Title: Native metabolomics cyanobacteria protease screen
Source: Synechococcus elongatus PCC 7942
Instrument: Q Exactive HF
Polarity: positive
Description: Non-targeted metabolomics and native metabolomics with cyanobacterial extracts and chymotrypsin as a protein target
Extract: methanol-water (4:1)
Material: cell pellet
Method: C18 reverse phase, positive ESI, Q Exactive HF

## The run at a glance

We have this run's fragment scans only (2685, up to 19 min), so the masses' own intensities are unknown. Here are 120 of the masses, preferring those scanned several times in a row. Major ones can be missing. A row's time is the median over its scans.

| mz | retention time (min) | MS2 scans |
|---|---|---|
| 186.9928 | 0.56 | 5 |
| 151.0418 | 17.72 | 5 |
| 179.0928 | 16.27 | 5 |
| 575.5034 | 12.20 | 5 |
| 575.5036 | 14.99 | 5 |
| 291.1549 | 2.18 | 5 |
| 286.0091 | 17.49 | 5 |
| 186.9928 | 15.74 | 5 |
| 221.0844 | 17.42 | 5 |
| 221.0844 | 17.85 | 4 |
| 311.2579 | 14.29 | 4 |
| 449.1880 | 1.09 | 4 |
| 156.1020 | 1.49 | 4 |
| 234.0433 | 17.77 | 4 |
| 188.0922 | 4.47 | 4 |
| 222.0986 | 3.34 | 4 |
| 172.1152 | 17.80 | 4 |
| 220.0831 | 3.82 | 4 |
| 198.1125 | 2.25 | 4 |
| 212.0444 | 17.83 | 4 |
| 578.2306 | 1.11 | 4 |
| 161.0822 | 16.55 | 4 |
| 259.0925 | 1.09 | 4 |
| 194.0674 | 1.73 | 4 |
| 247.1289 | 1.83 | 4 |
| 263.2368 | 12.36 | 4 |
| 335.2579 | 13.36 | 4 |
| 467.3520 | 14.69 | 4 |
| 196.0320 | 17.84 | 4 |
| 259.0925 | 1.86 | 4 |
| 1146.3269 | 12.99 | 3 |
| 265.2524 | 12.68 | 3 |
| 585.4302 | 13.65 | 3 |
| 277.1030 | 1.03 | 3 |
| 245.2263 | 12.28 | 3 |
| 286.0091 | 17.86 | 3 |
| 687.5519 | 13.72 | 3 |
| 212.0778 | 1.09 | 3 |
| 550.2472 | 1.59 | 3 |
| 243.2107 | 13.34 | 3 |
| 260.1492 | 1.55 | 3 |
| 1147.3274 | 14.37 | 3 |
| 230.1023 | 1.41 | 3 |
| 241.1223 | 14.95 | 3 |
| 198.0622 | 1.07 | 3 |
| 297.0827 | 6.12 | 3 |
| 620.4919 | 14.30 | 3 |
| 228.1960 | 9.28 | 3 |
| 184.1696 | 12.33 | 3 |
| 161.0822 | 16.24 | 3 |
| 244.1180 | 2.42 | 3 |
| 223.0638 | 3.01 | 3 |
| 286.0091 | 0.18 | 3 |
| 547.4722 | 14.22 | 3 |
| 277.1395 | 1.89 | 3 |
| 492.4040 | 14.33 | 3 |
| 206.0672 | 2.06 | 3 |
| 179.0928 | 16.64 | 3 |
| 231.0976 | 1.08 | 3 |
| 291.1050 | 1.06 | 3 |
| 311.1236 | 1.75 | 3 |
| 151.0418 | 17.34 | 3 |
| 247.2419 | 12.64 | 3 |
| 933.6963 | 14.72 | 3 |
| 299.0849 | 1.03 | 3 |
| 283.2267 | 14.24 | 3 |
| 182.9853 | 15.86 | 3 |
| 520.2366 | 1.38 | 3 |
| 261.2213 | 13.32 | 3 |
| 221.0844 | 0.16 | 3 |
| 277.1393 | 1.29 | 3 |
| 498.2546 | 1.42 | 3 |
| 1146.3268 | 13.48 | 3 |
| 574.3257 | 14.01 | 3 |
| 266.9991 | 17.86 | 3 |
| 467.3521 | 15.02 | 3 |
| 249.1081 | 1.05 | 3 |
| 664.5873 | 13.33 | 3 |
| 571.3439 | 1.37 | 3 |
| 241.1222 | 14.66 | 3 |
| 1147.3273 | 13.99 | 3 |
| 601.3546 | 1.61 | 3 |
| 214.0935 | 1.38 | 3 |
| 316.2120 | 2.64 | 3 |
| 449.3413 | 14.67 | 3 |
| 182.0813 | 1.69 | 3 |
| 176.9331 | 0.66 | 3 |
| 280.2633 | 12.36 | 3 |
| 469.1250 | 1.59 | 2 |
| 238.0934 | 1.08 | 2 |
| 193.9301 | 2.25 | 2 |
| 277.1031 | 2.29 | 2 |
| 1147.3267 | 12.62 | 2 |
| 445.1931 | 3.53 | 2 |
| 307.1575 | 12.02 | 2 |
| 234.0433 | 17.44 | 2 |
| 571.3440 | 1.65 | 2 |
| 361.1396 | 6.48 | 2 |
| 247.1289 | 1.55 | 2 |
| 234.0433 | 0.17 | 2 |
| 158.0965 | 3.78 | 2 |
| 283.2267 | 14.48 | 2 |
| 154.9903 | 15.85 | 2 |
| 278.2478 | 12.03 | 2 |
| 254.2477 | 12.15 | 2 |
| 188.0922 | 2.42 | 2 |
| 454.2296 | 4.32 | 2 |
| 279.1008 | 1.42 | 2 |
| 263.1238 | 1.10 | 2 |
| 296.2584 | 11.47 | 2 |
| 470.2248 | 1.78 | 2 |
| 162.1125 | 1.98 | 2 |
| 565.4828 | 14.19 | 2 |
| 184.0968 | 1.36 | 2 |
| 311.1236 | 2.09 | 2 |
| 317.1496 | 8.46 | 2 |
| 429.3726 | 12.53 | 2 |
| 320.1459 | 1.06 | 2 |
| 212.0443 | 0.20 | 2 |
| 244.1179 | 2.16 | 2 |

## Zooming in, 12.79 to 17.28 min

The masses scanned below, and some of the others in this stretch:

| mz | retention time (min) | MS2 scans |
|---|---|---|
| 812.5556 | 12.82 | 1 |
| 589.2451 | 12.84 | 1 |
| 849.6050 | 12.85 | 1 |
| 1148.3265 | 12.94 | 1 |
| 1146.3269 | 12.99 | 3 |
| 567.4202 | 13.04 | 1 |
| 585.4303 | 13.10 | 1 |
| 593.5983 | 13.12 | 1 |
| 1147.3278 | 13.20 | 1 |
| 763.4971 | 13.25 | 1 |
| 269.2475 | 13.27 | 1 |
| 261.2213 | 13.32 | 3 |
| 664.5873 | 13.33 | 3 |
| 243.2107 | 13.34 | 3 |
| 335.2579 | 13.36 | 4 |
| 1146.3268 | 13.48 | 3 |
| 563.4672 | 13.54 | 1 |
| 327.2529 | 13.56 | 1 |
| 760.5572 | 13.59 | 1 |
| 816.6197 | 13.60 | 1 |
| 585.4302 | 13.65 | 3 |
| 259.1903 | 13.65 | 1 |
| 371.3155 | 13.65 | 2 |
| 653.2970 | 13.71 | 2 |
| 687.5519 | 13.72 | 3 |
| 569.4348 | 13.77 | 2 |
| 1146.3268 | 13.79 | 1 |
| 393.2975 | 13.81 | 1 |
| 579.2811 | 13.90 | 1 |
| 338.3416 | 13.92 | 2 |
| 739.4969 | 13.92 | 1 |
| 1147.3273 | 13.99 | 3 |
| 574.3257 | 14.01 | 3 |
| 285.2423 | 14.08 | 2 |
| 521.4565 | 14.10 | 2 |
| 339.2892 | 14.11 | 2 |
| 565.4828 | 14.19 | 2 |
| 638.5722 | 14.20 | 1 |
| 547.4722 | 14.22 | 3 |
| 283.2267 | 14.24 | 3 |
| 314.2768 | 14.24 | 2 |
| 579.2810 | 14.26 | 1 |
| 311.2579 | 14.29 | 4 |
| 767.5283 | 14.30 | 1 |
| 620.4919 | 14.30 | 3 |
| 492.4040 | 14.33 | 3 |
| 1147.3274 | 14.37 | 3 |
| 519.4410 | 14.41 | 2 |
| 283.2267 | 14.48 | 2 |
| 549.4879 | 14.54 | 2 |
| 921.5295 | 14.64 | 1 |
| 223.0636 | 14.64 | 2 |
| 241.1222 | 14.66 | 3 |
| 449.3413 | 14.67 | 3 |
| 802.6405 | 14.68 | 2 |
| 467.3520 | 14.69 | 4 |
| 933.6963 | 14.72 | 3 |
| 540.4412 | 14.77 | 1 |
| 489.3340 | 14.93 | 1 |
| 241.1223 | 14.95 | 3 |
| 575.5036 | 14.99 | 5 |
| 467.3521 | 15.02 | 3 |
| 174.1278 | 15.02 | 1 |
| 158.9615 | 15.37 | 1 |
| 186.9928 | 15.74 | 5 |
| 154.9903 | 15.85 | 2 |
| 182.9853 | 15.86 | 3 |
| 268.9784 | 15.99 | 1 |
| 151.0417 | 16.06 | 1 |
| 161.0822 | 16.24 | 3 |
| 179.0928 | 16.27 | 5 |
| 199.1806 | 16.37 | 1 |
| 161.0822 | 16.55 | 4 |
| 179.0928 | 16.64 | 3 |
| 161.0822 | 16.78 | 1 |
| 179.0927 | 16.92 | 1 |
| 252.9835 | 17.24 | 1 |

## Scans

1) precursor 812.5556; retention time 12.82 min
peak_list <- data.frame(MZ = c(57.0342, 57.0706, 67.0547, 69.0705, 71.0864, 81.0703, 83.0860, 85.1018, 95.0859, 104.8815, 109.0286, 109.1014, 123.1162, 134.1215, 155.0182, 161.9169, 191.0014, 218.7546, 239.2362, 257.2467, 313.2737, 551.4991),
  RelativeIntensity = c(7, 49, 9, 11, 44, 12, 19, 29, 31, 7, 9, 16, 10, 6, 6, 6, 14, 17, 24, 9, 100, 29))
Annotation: Probably SQDG 32:0, C41H78O12S, as [M+NH4]+.
Annotated peaks:
57.0342 C3H5O+
57.0706 C4H9+
67.0547 C5H7+
69.0705 C5H9+
71.0864 C5H11+
81.0703 C6H9+
83.0860 C6H11+
85.1018 C6H13+
95.0859 C7H11+
109.0286 C6H5O2+
109.1014 C8H13+
123.1162 C9H15+
191.0014 C6H7O5S+
313.2737 C19H37O3+

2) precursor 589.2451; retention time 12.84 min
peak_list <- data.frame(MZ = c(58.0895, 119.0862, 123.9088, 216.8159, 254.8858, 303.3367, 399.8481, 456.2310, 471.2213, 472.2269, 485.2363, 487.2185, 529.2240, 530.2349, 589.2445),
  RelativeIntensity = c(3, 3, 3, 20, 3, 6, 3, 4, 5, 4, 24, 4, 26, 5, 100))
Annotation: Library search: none. Formula: undetermined. Mass differences fit C2H4O2 to 529.2240. Low-mass fragments fit 119.0862 C9H11+.

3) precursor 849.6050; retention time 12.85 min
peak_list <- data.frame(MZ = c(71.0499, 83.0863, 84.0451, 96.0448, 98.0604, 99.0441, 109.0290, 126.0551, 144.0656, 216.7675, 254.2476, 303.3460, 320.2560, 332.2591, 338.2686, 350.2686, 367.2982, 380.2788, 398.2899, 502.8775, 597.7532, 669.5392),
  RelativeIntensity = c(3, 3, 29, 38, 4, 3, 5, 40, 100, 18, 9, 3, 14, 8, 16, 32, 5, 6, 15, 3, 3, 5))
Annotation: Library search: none. Formula: undetermined. Low-mass fragments fit 144.0656 C6H10NO3+, 126.0551 C6H8NO2+, 109.0290 C6H5O2+, 96.0448 C5H6NO+.

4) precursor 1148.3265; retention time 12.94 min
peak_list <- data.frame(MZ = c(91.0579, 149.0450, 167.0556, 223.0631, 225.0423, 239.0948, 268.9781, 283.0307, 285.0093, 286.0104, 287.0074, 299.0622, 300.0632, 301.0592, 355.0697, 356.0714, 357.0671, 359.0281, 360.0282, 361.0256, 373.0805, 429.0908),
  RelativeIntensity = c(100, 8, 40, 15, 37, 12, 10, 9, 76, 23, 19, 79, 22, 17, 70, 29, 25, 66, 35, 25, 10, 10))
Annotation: Reads as siloxane background ion.

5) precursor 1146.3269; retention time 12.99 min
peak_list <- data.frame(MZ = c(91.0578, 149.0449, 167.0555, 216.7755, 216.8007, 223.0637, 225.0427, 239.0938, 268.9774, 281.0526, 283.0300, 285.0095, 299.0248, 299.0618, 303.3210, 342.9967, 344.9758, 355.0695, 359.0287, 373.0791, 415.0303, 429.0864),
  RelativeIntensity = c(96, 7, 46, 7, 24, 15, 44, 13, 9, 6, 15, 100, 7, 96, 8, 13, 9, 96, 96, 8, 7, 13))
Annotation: Reads as siloxane background ion.

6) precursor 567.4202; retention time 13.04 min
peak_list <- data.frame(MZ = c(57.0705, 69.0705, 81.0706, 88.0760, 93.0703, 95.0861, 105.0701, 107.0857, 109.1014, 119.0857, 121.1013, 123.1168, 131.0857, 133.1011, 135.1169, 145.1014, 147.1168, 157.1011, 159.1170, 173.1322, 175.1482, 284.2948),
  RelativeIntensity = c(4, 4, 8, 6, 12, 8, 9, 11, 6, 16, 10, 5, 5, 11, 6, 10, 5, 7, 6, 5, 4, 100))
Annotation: Tentative composition C40H55O2+. Much of the strong signal is not assigned to this ion.

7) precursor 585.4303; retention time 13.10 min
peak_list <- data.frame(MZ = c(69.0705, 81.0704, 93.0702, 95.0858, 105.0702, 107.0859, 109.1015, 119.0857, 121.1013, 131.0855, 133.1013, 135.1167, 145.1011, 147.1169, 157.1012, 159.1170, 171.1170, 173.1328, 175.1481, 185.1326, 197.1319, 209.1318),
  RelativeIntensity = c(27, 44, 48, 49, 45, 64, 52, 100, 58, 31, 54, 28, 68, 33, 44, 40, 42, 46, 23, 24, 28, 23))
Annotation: Likely Antheraxanthin, CC(C=CC=C(C)C=CC1=C(C)CC(O)CC1(C)C)=CC=CC=C(C)C=CC=C(C)C=CC12OC1(C)CC(O)CC2(C)C or a close isomer (C40H56O3, [M+H]+). Likely class: Prenol lipids.
Annotated peaks:
69.0705 C5H9+
81.0704 C6H9+
93.0702 C7H9+
95.0858 C7H11+
105.0702 C8H9+
107.0859 C8H11+
109.1015 C8H13+
119.0857 C9H11+
121.1013 C9H13+
131.0855 C10H11+
133.1013 C10H13+
135.1167 C10H15+
145.1011 C11H13+
147.1169 C11H15+
157.1012 C12H13+
159.1170 C12H15+
171.1170 C13H15+
173.1328 C13H17+
175.1481 C13H19+
185.1326 C14H17+
197.1319 C15H17+
Candidates for C40H56O3 [M+H]+, with the chance of each:
Antheraxanthin, CC(C=CC=C(C)C=CC1=C(C)CC(O)CC1(C)C)=CC=CC=C(C)C=CC=C(C)C=CC12OC1(C)CC(O)CC2(C)C: 26%
Flavoxanthin, CC(C=CC=C(C)C=CC1C(C)=CC(O)CC1(C)C)=CC=CC=C(C)C=CC=C(C)C1C=C2C(C)(C)CC(O)CC2(C)O1: 14%
CC(C=CC=C(C)C=CC1C(C)=CC(O)CC1(C)C)=CC=CC=C(C)C=CC=C(C)C=CC1(O)C(C)=CC(O)CC1(C)C: 7%
other: 53%

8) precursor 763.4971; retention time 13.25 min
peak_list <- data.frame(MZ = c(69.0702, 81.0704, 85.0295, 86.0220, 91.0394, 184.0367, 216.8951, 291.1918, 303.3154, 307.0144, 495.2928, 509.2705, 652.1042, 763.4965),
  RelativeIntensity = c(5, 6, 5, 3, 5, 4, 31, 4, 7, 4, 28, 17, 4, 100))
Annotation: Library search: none. Formula: undetermined. Low-mass fragments fit 91.0394 C3H7O3+, 81.0704 C6H9+, 69.0702 C5H9+.

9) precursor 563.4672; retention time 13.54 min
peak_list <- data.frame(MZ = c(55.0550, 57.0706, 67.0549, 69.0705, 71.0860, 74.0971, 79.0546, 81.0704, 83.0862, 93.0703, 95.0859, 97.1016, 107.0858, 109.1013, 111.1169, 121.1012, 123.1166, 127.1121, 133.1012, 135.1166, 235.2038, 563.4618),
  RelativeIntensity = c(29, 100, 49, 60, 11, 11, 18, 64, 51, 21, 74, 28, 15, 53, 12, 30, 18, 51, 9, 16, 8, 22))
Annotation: Tentative composition C35H63O5+.
Annotated peaks:
55.0550 C4H7+
57.0706 C4H9+
67.0549 C5H7+
69.0705 C5H9+
71.0860 C5H11+
79.0546 C6H7+
81.0704 C6H9+
83.0862 C6H11+
93.0703 C7H9+
95.0859 C7H11+
97.1016 C7H13+
107.0858 C8H11+
109.1013 C8H13+
111.1169 C8H15+
121.1012 C9H13+
123.1166 C9H15+
127.1121 C8H15O+
133.1012 C10H13+
135.1166 C10H15+
563.4618 C35H63O5+ precursor

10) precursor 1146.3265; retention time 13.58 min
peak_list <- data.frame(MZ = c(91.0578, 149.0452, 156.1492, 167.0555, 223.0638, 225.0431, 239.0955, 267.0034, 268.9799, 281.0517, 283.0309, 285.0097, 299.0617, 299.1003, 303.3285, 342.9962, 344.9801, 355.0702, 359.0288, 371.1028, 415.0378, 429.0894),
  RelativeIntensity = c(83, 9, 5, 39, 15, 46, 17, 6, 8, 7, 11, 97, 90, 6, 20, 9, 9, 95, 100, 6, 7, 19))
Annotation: Reads as siloxane background ion.

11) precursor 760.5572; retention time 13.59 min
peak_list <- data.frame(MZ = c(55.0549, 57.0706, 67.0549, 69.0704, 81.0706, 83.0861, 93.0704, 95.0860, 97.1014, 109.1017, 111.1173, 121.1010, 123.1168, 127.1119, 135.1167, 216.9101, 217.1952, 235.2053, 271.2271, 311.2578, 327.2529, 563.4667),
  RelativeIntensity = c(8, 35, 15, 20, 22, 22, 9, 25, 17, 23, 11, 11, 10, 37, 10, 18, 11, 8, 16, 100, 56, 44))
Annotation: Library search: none. Formula: undetermined. Low-mass fragments fit 135.1167 C10H15+, 127.1119 C8H15O+, 123.1168 C9H15+, 121.1010 C9H13+, 111.1173 C8H15+, 109.1017 C8H13+, 97.1014 C7H13+, 95.0860 C7H11+, 93.0704 C7H9+, 83.0861 C6H11+, 69.0704 C5H9+, 55.0549 C4H7+.

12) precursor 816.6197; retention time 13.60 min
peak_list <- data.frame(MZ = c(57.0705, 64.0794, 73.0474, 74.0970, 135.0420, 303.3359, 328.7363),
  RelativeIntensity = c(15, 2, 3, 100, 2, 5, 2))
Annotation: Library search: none. Formula: undetermined. Low-mass fragments fit 74.0970 C4H12N+, 57.0705 C4H9+.

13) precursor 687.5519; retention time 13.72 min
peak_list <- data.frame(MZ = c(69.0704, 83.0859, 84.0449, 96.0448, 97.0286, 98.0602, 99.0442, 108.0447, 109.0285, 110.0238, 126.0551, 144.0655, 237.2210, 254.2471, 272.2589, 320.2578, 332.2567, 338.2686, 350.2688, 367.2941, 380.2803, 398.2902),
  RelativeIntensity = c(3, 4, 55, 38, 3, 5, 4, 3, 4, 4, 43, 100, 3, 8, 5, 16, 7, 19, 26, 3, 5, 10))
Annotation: Ion C38H75N2O8+, likely [M+H]+ of C38H74N2O8; structure open.
Annotated peaks:
83.0859 C6H11+
84.0449 C4H6NO+
96.0448 C5H6NO+
98.0602 C5H8NO+
126.0551 C6H8NO2+
144.0655 C6H10NO3+
272.2589 C16H34NO2+
338.2686 C20H36NO3+
350.2688 C21H36NO3+
398.2902 C22H40NO5+
Candidates for C38H74N2O8 [M+H]+, with the chance of each:
CC(C)CCCCCCCCCCC(O)CC(=O)NC1C(O)OC(CO)C(O)C1NC(=O)CC(O)CCCCCCCCCCC(C)C (in silico): 6%
CCCCCCCCCCCCCC(O)CC(=O)NC1C(O)OC(CO)C(O)C1NC(=O)CC(O)CCCCCCCCCCCCC (in silico): 5%
other: 89%

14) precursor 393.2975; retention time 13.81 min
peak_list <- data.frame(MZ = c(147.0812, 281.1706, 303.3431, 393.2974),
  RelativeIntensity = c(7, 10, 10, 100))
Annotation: Tentative composition C22H42NaO4+.

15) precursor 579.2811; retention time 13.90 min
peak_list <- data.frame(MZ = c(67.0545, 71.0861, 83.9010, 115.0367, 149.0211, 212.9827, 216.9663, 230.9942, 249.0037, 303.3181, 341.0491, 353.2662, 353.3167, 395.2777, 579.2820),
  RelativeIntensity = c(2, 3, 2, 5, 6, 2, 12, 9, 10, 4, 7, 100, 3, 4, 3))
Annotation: Probably SQMG 16:0, C25H48O11S, as [M+Na]+.
Annotated peaks:
115.0367 C3H8NaO3+
216.9663 C3H5O9S+
230.9942 C6H8NaO6S+
353.2662 C19H38NaO4+
579.2820 C25H48NaO11S+ precursor

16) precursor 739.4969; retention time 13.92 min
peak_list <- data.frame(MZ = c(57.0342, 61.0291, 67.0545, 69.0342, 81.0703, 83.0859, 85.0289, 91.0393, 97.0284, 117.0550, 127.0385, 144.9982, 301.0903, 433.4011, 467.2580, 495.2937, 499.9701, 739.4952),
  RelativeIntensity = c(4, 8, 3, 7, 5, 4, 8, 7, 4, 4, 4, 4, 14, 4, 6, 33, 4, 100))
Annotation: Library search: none. Formula: undetermined. Low-mass fragments fit 117.0550 C5H9O3+, 97.0284 C5H5O2+, 91.0393 C3H7O3+, 85.0289 C4H5O2+, 83.0859 C6H11+, 81.0703 C6H9+, 69.0342 C4H5O+, 67.0545 C5H7+.

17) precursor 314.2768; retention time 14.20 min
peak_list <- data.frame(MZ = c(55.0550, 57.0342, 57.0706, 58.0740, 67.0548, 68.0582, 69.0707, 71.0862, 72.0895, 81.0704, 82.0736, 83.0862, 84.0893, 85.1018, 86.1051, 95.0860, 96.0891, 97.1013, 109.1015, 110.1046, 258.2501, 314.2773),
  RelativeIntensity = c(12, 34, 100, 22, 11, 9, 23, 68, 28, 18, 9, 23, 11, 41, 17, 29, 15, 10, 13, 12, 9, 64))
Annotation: Probably MG 16:0, C19H38O4, as [M+H-H2O]+. The selected precursor is its M+1 isotope peak.

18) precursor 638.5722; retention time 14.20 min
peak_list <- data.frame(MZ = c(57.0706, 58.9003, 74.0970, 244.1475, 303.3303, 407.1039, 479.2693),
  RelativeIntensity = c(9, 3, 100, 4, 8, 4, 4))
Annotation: Tentative composition C39H76NO5+.
Annotated peaks:
57.0706 C4H9+
74.0970 C4H12N+

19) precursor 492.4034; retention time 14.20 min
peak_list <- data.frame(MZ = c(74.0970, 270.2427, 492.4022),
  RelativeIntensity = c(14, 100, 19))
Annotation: Ion C28H55NNaO4+, likely [M+Na]+ of C28H55NO4; structure open. Another ion of the same compound would help confirm this.
Annotated peaks:
74.0970 C4H12N+
270.2427 C16H32NO2+
492.4022 C28H55NNaO4+ precursor

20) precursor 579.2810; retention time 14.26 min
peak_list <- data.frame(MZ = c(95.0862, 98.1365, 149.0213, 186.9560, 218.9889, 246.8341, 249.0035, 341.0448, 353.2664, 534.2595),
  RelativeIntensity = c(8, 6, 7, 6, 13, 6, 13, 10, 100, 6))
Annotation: A weak lead: SQMG 16:0, C25H48O11S, [M+Na]+.
Annotated peaks:
95.0862 C7H11+
353.2664 C19H38NaO4+

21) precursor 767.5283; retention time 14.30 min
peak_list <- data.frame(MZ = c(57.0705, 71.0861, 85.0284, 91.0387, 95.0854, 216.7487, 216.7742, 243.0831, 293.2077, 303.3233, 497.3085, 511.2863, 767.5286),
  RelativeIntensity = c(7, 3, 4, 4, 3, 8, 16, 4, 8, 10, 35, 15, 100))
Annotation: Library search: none. Formula: undetermined. Low-mass fragments fit 95.0854 C7H11+, 91.0387 C3H7O3+, 85.0284 C4H5O2+, 71.0861 C5H11+, 57.0705 C4H9+.

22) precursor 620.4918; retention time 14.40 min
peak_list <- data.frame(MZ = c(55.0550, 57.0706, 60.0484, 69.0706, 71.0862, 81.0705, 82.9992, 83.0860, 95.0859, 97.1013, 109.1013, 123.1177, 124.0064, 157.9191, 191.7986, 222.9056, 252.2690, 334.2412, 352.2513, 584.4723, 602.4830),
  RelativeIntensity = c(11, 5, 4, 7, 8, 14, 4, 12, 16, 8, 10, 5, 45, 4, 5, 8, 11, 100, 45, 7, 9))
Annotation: [M+H]+ of C34H69NO6S; a weak lead is Sulfobacin A, CC(C)CCCCCCCCCCCC(O)CC(=O)NC(CS(=O)(=O)O)C(O)CCCCCCCCCCCC(C)C or something close to it.
Annotated peaks:
55.0550 C4H7+
57.0706 C4H9+
69.0706 C5H9+
71.0862 C5H11+
81.0705 C6H9+
83.0860 C6H11+
95.0859 C7H11+
97.1013 C7H13+
109.1013 C8H13+
123.1177 C9H15+
124.0064 C2H6NO3S+
252.2690 C17H34N+
334.2412 C17H36NO3S+
352.2513 C17H38NO4S+
584.4723 C34H66NO4S+
602.4830 C34H68NO5S+

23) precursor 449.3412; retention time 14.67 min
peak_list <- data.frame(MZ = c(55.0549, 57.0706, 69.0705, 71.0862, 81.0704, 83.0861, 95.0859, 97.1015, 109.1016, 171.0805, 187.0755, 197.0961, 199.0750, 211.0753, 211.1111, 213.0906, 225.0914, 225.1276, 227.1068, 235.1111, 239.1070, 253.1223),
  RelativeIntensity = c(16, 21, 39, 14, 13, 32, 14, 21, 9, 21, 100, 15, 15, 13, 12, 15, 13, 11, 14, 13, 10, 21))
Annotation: Tentative composition C31H45O2+.
Annotated peaks:
55.0549 C4H7+
57.0706 C4H9+
69.0705 C5H9+
71.0862 C5H11+
81.0704 C6H9+
83.0861 C6H11+
95.0859 C7H11+
97.1015 C7H13+
109.1016 C8H13+
171.0805 C12H11O+
187.0755 C12H11O2+
197.0961 C14H13O+
199.0750 C13H11O2+
211.0753 C14H11O2+
213.0906 C14H13O2+
225.0914 C15H13O2+
225.1276 C16H17O+
227.1068 C15H15O2+
239.1070 C16H15O2+
253.1223 C17H17O2+

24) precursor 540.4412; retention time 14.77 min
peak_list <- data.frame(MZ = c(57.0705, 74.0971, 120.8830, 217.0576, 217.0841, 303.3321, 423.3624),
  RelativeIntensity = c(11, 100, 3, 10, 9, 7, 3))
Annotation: Tentative composition C35H58NO3+.
Annotated peaks:
57.0705 C4H9+
74.0971 C4H12N+

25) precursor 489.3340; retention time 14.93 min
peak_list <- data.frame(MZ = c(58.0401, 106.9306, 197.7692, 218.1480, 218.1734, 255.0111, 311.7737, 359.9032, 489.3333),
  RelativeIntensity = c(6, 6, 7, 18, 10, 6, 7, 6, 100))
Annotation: Ion formula C31H46NaO3+; adduct and structure open. Another ion of the same compound would help confirm this.

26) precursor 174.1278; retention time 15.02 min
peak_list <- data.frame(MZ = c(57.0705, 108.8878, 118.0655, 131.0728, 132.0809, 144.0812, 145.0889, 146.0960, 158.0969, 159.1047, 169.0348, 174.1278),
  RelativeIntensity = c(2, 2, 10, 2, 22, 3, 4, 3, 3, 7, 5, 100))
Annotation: [M+H]+ of C12H15N, probably 2,2,4-Trimethyl-1,2-dihydroquinoline, CC1=CC(C)(C)Nc2ccccc21.
Annotated peaks:
57.0705 C4H9+
118.0655 C8H8N+
132.0809 C9H10N+
144.0812 C10H10N+
145.0889 C10H11N+•
146.0960 C10H12N+
158.0969 C11H12N+
159.1047 C11H13N+•
174.1278 C12H16N+ precursor
Candidates for C12H15N [M+H]+, with the chance of each:
2,2,4-Trimethyl-1,2-dihydroquinoline, CC1=CC(C)(C)Nc2ccccc21: 86%
other: 14%

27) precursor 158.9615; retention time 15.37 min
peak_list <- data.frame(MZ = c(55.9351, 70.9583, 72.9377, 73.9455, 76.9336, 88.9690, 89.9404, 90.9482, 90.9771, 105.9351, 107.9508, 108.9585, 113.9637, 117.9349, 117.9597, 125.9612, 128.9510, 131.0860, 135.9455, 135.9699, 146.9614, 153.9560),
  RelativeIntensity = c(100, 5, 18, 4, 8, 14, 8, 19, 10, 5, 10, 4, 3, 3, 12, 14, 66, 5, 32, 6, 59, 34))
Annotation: Reads as salt cluster ion.

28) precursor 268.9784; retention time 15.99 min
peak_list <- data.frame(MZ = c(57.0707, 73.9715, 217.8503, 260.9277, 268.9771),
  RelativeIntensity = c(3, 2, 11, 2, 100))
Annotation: Reads as inorganic or metal-containing ion.

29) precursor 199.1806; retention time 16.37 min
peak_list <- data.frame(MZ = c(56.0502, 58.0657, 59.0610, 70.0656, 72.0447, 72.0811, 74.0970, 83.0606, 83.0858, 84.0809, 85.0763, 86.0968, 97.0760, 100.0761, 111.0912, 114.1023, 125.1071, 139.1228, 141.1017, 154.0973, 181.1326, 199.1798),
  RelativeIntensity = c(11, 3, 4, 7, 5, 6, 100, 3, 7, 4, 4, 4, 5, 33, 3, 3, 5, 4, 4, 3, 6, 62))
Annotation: Ion C11H23N2O+, likely [M+H]+ of C11H22N2O; structure open.
Annotated peaks:
56.0502 C3H6N+
70.0656 C4H8N+
72.0447 C3H6NO+
72.0811 C4H10N+
74.0970 C4H12N+
83.0858 C6H11+
97.0760 C5H9N2+
100.0761 C5H10NO+
125.1071 C7H13N2+
139.1228 C8H15N2+
199.1798 C11H23N2O+ precursor
Candidates for C11H22N2O [M+H]+, with the chance of each:
3-cyclohexyl-1,1-diethylurea, CCN(CC)C(=O)NC1CCCCC1: 20%
other: 80%

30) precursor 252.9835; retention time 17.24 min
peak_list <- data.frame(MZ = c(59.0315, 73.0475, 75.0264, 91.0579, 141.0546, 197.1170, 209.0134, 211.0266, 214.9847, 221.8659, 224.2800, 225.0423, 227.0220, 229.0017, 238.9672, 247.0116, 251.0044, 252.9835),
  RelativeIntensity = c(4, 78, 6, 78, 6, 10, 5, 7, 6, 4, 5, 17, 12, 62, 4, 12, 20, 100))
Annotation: Reads as metal adduct ion.

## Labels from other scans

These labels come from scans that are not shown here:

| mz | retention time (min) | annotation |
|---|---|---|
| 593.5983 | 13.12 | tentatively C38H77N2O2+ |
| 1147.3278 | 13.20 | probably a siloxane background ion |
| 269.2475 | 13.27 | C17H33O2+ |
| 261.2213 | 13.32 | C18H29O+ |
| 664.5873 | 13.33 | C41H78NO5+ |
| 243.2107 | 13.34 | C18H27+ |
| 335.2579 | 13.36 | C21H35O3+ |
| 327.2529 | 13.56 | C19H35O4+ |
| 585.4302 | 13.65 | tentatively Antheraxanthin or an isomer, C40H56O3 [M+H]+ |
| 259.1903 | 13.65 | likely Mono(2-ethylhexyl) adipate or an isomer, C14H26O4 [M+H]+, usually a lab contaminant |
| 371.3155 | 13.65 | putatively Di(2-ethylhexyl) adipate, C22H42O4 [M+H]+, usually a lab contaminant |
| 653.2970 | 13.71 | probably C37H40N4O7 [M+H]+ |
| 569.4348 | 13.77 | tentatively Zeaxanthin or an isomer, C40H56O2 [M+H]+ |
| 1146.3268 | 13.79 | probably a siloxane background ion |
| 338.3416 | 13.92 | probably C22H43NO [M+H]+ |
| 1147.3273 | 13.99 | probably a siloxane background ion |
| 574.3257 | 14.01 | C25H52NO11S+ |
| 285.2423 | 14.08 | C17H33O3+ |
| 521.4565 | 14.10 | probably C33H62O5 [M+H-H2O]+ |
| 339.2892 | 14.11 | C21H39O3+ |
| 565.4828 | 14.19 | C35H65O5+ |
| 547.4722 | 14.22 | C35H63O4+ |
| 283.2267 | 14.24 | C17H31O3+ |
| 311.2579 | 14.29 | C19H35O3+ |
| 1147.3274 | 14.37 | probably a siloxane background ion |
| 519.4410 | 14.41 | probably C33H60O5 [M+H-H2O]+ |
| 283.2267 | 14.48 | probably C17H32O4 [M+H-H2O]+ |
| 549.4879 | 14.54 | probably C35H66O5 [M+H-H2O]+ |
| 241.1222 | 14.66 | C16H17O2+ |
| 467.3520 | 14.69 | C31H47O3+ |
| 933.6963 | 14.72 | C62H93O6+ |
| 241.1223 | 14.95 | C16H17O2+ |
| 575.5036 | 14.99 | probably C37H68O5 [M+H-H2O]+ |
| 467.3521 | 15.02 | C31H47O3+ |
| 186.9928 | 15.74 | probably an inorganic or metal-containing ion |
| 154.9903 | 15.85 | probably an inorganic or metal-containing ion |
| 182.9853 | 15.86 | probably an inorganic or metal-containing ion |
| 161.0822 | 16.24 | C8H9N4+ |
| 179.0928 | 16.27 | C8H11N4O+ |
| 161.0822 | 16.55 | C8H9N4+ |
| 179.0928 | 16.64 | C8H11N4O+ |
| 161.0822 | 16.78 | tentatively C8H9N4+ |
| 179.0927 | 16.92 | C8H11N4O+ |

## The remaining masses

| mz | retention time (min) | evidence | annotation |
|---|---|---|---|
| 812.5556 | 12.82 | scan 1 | likely SQDG 32:0, C41H78O12S [M+NH4]+ |
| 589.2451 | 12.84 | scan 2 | unlabelled |
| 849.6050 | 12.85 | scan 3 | unlabelled |
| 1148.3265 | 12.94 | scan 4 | probably a siloxane background ion |
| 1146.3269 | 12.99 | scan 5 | probably a siloxane background ion |
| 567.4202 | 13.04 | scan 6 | tentatively C40H55O2+ (the spectrum may be mixed) |
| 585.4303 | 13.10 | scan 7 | likely Antheraxanthin or an isomer, C40H56O3 [M+H]+ |
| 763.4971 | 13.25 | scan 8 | unlabelled |
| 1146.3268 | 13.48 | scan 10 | probably a siloxane background ion |
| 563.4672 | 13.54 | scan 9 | tentatively C35H63O5+ |
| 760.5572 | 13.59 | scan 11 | unlabelled |
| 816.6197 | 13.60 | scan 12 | unlabelled |
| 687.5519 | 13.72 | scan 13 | probably C38H74N2O8 [M+H]+ |
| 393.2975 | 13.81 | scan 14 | tentatively C22H42NaO4+ |
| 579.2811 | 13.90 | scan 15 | likely SQMG 16:0, C25H48O11S [M+Na]+ |
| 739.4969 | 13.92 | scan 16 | unlabelled |
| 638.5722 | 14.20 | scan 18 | tentatively C39H76NO5+ |
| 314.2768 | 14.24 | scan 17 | perhaps an isotope peak of C19H37O3+ |
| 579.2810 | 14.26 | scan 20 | tentatively SQMG 16:0, C25H48O11S [M+Na]+ |
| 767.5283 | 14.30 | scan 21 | unlabelled |
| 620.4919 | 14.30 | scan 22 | tentatively Sulfobacin A or an isomer, C34H69NO6S [M+H]+ |
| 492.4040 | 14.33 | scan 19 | probably C28H55NO4 [M+Na]+ |
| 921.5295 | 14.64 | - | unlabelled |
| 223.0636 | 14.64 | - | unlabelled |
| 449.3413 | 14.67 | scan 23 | tentatively C31H45O2+ |
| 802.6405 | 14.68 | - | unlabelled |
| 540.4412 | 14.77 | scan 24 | tentatively C35H58NO3+ |
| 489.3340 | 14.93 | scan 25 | probably C31H46NaO3+ |
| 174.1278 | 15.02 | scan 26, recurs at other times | likely 2,2,4-Trimethyl-1,2-dihydroquinoline, C12H15N [M+H]+, usually a lab contaminant (perhaps background, or a peak's tail) |
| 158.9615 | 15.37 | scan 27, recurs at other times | probably a salt cluster ion (perhaps background, or a peak's tail) |
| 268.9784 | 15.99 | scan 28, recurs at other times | probably an inorganic or metal-containing ion (perhaps background, or a peak's tail) |
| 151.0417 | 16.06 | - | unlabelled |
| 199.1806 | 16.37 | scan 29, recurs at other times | probably C11H22N2O [M+H]+ (perhaps background, or a peak's tail) |
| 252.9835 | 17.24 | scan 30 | probably a metal adduct ion |